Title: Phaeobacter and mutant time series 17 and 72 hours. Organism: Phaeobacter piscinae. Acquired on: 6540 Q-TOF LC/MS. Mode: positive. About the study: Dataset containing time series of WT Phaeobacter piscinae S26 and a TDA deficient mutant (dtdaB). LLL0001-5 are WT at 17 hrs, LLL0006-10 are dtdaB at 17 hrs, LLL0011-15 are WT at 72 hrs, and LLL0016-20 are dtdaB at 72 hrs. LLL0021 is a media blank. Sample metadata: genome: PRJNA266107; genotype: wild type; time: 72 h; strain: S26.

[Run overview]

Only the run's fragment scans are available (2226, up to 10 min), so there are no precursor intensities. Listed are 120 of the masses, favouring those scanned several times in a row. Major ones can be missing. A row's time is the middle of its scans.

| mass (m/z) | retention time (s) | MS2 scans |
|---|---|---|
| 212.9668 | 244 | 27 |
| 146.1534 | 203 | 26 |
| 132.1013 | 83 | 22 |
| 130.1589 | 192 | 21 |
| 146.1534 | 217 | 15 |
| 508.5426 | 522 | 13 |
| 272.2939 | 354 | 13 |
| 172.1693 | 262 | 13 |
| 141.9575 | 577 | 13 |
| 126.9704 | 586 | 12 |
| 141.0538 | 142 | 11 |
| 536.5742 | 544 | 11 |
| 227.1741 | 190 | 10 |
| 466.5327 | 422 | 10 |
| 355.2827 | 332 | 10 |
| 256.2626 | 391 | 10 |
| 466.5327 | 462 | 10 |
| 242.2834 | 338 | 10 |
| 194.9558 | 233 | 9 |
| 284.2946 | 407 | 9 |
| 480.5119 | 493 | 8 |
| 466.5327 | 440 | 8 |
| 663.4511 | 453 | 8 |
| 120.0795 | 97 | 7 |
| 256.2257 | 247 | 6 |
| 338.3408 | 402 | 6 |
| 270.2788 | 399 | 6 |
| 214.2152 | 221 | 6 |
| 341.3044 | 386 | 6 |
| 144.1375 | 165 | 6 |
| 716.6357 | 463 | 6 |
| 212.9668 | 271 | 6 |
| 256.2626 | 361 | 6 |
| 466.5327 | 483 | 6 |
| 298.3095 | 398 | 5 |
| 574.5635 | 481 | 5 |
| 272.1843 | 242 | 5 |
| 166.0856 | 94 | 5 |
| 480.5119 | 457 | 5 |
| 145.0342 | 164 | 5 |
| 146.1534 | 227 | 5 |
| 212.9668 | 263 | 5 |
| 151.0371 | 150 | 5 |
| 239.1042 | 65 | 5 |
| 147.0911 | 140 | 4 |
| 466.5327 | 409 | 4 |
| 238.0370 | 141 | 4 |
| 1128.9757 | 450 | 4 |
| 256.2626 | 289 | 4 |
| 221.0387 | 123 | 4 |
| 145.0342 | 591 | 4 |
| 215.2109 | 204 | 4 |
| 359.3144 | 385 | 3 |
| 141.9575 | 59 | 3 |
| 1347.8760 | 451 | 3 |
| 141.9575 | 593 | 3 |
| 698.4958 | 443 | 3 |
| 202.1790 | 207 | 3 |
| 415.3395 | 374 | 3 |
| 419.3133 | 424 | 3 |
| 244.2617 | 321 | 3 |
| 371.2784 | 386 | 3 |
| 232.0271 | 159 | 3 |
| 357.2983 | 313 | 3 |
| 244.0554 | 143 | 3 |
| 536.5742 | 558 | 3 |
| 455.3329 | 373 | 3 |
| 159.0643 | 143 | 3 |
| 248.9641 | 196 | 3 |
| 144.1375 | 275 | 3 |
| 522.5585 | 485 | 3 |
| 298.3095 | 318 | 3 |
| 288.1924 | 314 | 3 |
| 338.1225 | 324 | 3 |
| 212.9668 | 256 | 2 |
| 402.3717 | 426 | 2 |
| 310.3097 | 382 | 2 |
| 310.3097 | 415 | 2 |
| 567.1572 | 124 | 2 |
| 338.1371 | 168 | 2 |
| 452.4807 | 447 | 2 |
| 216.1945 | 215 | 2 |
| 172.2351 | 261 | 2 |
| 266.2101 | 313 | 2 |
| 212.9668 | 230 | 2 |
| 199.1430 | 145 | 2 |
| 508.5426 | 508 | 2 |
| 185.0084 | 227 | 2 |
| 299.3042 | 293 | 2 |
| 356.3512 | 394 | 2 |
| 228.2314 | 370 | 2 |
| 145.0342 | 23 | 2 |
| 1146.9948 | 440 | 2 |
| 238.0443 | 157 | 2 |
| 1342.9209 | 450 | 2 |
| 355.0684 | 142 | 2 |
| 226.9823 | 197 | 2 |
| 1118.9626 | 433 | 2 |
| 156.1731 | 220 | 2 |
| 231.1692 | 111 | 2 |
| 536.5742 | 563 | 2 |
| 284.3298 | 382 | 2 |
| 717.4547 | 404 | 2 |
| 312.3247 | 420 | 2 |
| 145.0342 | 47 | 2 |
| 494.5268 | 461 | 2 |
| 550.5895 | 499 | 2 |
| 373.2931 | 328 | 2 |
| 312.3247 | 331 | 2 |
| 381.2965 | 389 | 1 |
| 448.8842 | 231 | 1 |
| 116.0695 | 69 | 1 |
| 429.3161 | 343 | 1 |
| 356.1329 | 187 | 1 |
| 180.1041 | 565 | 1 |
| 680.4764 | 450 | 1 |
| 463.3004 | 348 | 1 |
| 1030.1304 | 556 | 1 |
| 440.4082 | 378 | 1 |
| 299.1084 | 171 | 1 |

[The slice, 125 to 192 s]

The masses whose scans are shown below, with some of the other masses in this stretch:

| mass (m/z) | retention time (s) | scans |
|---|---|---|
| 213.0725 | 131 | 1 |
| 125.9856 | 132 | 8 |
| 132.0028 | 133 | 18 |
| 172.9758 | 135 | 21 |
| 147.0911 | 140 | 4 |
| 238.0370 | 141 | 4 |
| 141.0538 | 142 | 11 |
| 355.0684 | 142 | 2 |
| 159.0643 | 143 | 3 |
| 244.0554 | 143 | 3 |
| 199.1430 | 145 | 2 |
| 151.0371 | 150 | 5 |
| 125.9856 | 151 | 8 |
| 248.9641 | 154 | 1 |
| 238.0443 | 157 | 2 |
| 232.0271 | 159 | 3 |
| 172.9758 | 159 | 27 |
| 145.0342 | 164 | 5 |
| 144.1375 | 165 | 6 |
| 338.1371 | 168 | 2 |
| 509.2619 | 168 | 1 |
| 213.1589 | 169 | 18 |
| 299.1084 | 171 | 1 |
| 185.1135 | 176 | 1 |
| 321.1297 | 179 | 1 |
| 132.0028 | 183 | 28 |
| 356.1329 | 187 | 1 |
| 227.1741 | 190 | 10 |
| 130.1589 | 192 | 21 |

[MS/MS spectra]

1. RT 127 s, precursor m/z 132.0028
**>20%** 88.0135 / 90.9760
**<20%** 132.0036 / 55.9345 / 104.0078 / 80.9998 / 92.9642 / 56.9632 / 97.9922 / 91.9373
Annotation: Likely inorganic or metal-containing ion. This scan alone may not settle the call.

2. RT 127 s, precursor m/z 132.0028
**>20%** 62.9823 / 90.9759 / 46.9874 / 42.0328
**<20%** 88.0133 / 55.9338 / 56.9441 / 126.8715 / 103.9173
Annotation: Likely inorganic or metal-containing ion.

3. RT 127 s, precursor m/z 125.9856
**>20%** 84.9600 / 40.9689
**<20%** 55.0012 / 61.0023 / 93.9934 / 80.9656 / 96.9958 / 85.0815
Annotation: Likely inorganic or metal-containing ion.

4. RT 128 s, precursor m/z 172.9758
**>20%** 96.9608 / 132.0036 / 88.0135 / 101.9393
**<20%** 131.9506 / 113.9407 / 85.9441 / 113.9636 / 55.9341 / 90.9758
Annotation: Likely inorganic or metal-containing ion.

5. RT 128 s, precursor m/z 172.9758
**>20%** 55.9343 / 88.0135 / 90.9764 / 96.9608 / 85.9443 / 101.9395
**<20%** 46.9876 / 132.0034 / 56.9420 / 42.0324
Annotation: Likely inorganic or metal-containing ion.

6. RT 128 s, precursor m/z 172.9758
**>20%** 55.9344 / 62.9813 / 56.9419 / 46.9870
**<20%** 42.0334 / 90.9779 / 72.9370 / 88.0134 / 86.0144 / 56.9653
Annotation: Likely inorganic or metal-containing ion.

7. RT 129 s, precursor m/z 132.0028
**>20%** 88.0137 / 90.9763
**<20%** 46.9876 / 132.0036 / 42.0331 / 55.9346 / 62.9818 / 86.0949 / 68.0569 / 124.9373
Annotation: Reads as salt cluster ion (C3H4NO2Na2+). This scan alone may not settle the call.

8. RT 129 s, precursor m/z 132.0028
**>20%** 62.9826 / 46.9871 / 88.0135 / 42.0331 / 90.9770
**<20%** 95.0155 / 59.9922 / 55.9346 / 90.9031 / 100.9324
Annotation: Likely inorganic or metal-containing ion.

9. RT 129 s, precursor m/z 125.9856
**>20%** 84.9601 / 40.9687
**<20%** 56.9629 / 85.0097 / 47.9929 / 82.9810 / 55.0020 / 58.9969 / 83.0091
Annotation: Likely inorganic or metal-containing ion.

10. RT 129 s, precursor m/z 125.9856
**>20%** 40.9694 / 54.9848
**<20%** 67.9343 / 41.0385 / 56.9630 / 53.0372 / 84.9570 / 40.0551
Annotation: Likely inorganic or metal-containing ion.

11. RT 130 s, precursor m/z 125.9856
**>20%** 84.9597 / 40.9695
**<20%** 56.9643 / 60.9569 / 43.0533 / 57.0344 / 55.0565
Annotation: Likely inorganic or metal-containing ion.

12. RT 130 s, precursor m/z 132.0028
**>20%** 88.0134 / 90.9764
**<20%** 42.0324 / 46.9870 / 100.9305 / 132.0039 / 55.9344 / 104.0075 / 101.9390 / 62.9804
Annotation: Reads as salt cluster ion (C3H4NO2Na2+). This scan alone may not settle the call.

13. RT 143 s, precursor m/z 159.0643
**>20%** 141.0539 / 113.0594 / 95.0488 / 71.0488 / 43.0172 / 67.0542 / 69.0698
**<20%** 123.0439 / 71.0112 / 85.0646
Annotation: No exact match. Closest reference: Methylsuccinic acid, CC(CC(=O)O)C(=O)O ([M+H]+ 133.0495), shifted by +26.0157 (+C2H2). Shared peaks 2, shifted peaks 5. That gives C7H10O4 ([M+H]+). The formula is firmer than the structure.
Fragment ions: 43.0172 C2H3O+ | 67.0542 C5H7+ (C2H4O4 lost) | 69.0698 C5H9+ (C2H2O4 lost) | 71.0488 C4H7O+ (C3H4O3 lost) | 95.0488 C6H7O+ (CH2O2 + H2O lost) | 113.0594 C6H9O2+ (CH2O2 lost) | 141.0539 C7H9O3+ (H2O lost)

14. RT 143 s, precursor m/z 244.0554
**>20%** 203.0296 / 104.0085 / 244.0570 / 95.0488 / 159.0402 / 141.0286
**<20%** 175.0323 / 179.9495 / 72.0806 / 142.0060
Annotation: Formula only (level 4): C8H9N3O6, [M+H]+.
Fragment ions: 95.0488 C6H7O+ | 141.0286 C5H5N2O3+ | 159.0402 C5H7N2O4+ (C3H3NO2 lost) | 203.0296 C6H7N2O6+ (C2H3N lost) | 244.0570 C8H10N3O6+ precursor

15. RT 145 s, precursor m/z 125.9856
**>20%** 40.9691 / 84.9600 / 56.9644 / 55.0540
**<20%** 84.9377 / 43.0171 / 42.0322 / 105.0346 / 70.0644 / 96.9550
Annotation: Reads as calcium adduct ion (CaC3H4NO2+).

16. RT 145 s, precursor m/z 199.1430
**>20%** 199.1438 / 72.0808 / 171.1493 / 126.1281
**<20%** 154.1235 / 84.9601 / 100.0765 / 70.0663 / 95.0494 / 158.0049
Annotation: Ion formula C10H19N2O2+; adduct and structure open. Class: Carboxylic acids and derivatives.
Fragment ions: 72.0808 C4H10N+ | 100.0765 C5H10NO+ (C5H9NO lost) | 126.1281 C8H16N+ (C2H3NO2 lost) | 154.1235 C9H16NO+ (CH3NO lost) | 171.1493 C9H19N2O+ (CO lost) | 199.1438 C10H19N2O2+ precursor

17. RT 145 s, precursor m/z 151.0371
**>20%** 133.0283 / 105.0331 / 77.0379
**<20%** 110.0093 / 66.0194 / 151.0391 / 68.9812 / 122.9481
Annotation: Ion C8H7O3+, likely [M+H]+ of C8H6O3; structure open.
Fragment ions: 77.0379 C6H5+ (C2H2O3 lost) | 105.0331 C7H5O+ (CH2O2 lost) | 133.0283 C8H5O2+ (H2O lost) | 151.0391 C8H7O3+ precursor

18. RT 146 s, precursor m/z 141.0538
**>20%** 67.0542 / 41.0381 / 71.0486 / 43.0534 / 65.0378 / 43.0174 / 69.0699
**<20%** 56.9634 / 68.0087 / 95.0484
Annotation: Appears at about the same time as scan 13, and together they fit one molecule, C7H10O4, as [M+H]+ there and [M+H-H2O]+ here. So this ion is probably C7H9O3+.
Fragment ions: 41.0381 C3H5+ | 43.0174 C2H3O+ (C5H6O2 lost) | 43.0534 C3H7+ (C4H2O3 lost) | 65.0378 C5H5+ (C2H4O3 lost) | 67.0542 C5H7+ (C2H2O3 lost) | 69.0699 C5H9+ (C2O3 lost) | 71.0486 C4H7O+ (C3H2O2 lost) | 95.0484 C6H7O+ (CH2O2 lost)

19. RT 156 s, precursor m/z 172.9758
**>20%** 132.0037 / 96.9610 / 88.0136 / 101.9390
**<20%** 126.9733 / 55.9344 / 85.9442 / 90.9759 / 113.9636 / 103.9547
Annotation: Likely inorganic or metal-containing ion.

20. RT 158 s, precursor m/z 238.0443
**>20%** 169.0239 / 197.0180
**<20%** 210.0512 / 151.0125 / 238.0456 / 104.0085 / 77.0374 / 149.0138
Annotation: Ranked ion formulas (unconfirmed): C9H8N3O5+, score 0.77. Top candidate: [M+H]+ of C9H7N3O5. If C9H8N3O5+: fragments: 210.0512 C8H8N3O4+, 197.0180 C7H5N2O5+, 169.0239 C6H5N2O4+.

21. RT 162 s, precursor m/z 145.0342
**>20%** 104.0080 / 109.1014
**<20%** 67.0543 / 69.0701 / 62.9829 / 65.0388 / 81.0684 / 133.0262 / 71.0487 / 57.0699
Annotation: Likely inorganic or metal-containing ion. This scan alone may not settle the call.

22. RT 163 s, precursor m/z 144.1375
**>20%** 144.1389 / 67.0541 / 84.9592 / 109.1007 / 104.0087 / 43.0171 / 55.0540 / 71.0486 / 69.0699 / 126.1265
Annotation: Ion C8H18NO+, likely [M+H]+ of C8H17NO; structure open.
Fragment ions: 43.0171 C2H3O+ | 55.0540 C4H7+ (C4H11NO lost) | 67.0541 C5H7+ | 69.0699 C5H9+ (C3H9NO lost) | 71.0486 C4H7O+ (C4H11N lost) | 109.1007 C8H13+ (H2O + NH3 lost) | 126.1265 C8H16N+ (H2O lost) | 144.1389 C8H18NO+ precursor
Candidates for C8H17NO [M+H]+, with the chance of each: Pseudoconhydrine, CCCC1CCC(O)CN1 (0.15) | 8-aminooctan-2-one, CC(=O)CCCCCCN (0.05) | not listed (0.80)

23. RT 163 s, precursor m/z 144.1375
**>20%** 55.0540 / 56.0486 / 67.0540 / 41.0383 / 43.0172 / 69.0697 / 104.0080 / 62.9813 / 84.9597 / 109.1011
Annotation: Ion C8H18NO+, likely [M+H]+ of C8H17NO; structure open.
Fragment ions: 41.0383 C3H5+ | 43.0172 C2H3O+ | 55.0540 C4H7+ (C4H11NO lost) | 56.0486 C3H6N+ (C5H12O lost) | 67.0540 C5H7+ | 69.0697 C5H9+ (C3H9NO lost) | 109.1011 C8H13+ (H2O + NH3 lost)
Candidates for C8H17NO [M+H]+, with the chance of each: 8-aminooctanal, NCCCCCCCC=O (0.04) | 2-aminooct-4-en-1-ol, CCCC=CCC(N)CO (0.03) | Pseudoconhydrine, CCCC1CCC(O)CN1 (0.03) | not listed (0.90)

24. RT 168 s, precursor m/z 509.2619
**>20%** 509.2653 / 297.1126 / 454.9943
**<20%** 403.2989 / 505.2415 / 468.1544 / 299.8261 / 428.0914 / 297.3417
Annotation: Best ion formula, uncertain: C29H37N2O6+. This scan alone may not settle the call.
Fragment ions: 297.1126 C18H17O4+ | 509.2653 C29H37N2O6+ precursor

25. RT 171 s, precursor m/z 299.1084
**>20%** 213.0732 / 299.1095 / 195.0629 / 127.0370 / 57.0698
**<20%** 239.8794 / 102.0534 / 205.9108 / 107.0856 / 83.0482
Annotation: [M+Na]+ of C12H20O7; best candidate, uncertain: 3R-[3R-(3R-Hydroxybutyryloxy)-butyryloxy)buteric acid, CC(O)CC(=O)OC(C)CC(=O)OC(C)CC(=O)O.
Fragment ions: 57.0698 C4H9+ | 83.0482 C5H7O+ | 107.0856 C8H11+ | 127.0370 C4H8NaO3+ | 195.0629 C8H12NaO4+ | 213.0732 C8H14NaO5+ (C4H6O2 lost) | 299.1095 C12H20NaO7+ precursor
Candidates for C12H20O7 [M+Na]+, with the chance of each: 3R-[3R-(3R-Hydroxybutyryloxy)-butyryloxy)buteric acid, CC(O)CC(=O)OC(C)CC(=O)OC(C)CC(=O)O (0.66) | not listed (0.34)

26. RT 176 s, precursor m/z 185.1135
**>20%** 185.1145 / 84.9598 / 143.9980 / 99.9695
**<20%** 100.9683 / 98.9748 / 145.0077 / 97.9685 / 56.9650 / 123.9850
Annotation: Likely inorganic or metal-containing ion. This scan alone may not settle the call.

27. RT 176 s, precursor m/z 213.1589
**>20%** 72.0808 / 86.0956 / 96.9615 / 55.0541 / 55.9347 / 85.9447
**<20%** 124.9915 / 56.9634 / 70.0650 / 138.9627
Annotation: Ion formula C11H21N2O2+; adduct and structure open. Class: Carboxylic acids and derivatives.
Fragment ions: 55.0541 C4H7+ | 70.0650 C4H8N+ | 72.0808 C4H10N+ | 86.0956 C5H12N+

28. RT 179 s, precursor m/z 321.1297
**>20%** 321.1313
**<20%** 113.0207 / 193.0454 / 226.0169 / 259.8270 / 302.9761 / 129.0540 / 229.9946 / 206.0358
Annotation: Best ion formula, uncertain: C15H22NaO6+.

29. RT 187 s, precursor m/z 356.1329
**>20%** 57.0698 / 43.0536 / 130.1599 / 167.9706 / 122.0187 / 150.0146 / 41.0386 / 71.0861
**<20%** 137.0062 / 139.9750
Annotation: By mass alone: 130.1599 C8H20N+, 71.0861 C5H11+, 57.0698 C4H9+, 43.0536 C3H7+, 41.0386 C3H5+.

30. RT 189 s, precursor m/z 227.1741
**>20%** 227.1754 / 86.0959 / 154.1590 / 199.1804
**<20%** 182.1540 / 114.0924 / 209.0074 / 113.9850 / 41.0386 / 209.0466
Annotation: Ion formula C12H23N2O2+; adduct and structure open. Class: Carboxylic acids and derivatives.
Fragment ions: 86.0959 C5H12N+ | 154.1590 C10H20N+ (C2H3NO2 lost) | 182.1540 C11H20NO+ (CH3NO lost) | 199.1804 C11H23N2O+ (CO lost) | 227.1754 C12H23N2O2+ precursor

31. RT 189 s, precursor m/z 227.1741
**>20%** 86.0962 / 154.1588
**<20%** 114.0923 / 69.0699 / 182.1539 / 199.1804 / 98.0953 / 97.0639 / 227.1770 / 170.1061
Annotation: Ion C12H23N2O2+, likely [M+H]+ of C12H22N2O2; structure open. Class: Carboxylic acids and derivatives.
Fragment ions: 69.0699 C5H9+ | 86.0962 C5H12N+ | 114.0923 C6H12NO+ | 154.1588 C10H20N+ (C2H3NO2 lost) | 182.1539 C11H20NO+ (CH3NO lost) | 199.1804 C11H23N2O+ (CO lost) | 227.1770 C12H23N2O2+ precursor
Candidates for C12H22N2O2 [M+H]+, with the chance of each: Cyclo(L-leucyl-leucyl), CC(C)CC1NC(=O)C(CC(C)C)NC1=O (0.51) | Cyclo-(Leu-Ile), CCC(C)C1N=C(O)C(CC(C)C)N=C1O (0.04) | not listed (0.45)

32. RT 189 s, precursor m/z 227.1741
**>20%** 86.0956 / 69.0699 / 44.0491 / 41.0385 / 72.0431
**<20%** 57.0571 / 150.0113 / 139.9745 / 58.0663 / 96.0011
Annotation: Ion C12H23N2O2+, likely [M+H]+ of C12H22N2O2; structure open. Class: Carboxylic acids and derivatives.
Fragment ions: 41.0385 C3H5+ | 44.0491 C2H6N+ | 69.0699 C5H9+ | 86.0956 C5H12N+
Candidates for C12H22N2O2 [M+H]+, with the chance of each: Cyclo(L-leucyl-leucyl), CC(C)CC1NC(=O)C(CC(C)C)NC1=O (0.15) | Cyclo-(Leu-Ile), CCC(C)C1N=C(O)C(CC(C)C)N=C1O (0.10) | not listed (0.75)

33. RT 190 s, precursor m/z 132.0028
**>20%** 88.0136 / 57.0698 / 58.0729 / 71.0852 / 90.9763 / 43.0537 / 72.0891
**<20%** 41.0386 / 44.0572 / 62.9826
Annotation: Reads as salt cluster ion (C3H4NO2Na2+). This scan alone may not settle the call.

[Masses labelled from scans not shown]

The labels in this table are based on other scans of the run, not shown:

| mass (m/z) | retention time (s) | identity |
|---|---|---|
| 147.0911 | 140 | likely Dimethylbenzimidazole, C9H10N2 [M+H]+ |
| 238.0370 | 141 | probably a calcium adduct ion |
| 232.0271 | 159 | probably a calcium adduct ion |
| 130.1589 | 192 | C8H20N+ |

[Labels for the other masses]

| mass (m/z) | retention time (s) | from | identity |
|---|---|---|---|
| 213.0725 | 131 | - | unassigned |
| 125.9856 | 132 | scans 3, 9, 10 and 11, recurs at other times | probably an inorganic or metal-containing ion (perhaps background, or a peak's tail) |
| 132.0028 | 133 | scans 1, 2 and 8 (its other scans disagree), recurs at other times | probably an inorganic or metal-containing ion (perhaps background, or a peak's tail) |
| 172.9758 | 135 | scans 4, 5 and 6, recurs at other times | probably an inorganic or metal-containing ion (perhaps background, or a peak's tail) |
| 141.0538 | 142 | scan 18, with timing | probably [M+H-H2O]+ of the molecule that gives 159.0643 (C7H10O4) |
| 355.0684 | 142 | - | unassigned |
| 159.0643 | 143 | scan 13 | probably C7H10O4 [M+H]+ |
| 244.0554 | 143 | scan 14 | probably C8H9N3O6 [M+H]+ |
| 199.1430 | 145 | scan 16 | C10H19N2O2+ |
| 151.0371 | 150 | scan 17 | probably C8H6O3 [M+H]+ |
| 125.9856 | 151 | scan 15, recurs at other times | probably a calcium adduct ion (perhaps background, or a peak's tail) |
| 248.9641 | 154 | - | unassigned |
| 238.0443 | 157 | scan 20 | unassigned |
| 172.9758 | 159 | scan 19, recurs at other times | probably an inorganic or metal-containing ion (perhaps background, or a peak's tail) |
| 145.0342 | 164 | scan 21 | probably an inorganic or metal-containing ion |
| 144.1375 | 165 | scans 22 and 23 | probably C8H17NO [M+H]+ |
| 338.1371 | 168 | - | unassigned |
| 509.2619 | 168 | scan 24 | tentatively C29H37N2O6+ |
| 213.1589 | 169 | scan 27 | C11H21N2O2+ |
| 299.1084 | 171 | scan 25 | tentatively 3R-[3R-(3R-Hydroxybutyryloxy)-butyryloxy)buteric acid, C12H20O7 [M+Na]+ |
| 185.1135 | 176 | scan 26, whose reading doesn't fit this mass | unassigned |
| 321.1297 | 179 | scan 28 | tentatively C15H22NaO6+ |
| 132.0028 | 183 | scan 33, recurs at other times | probably a salt cluster ion (perhaps background, or a peak's tail) |
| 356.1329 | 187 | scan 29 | unassigned |
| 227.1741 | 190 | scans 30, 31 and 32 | probably C12H22N2O2 [M+H]+ |

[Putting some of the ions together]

- At 143 s, 2 masses probably come from one molecule, C7H10O4: 159.0643 [M+H]+ and 141.0538 [M+H-H2O]+.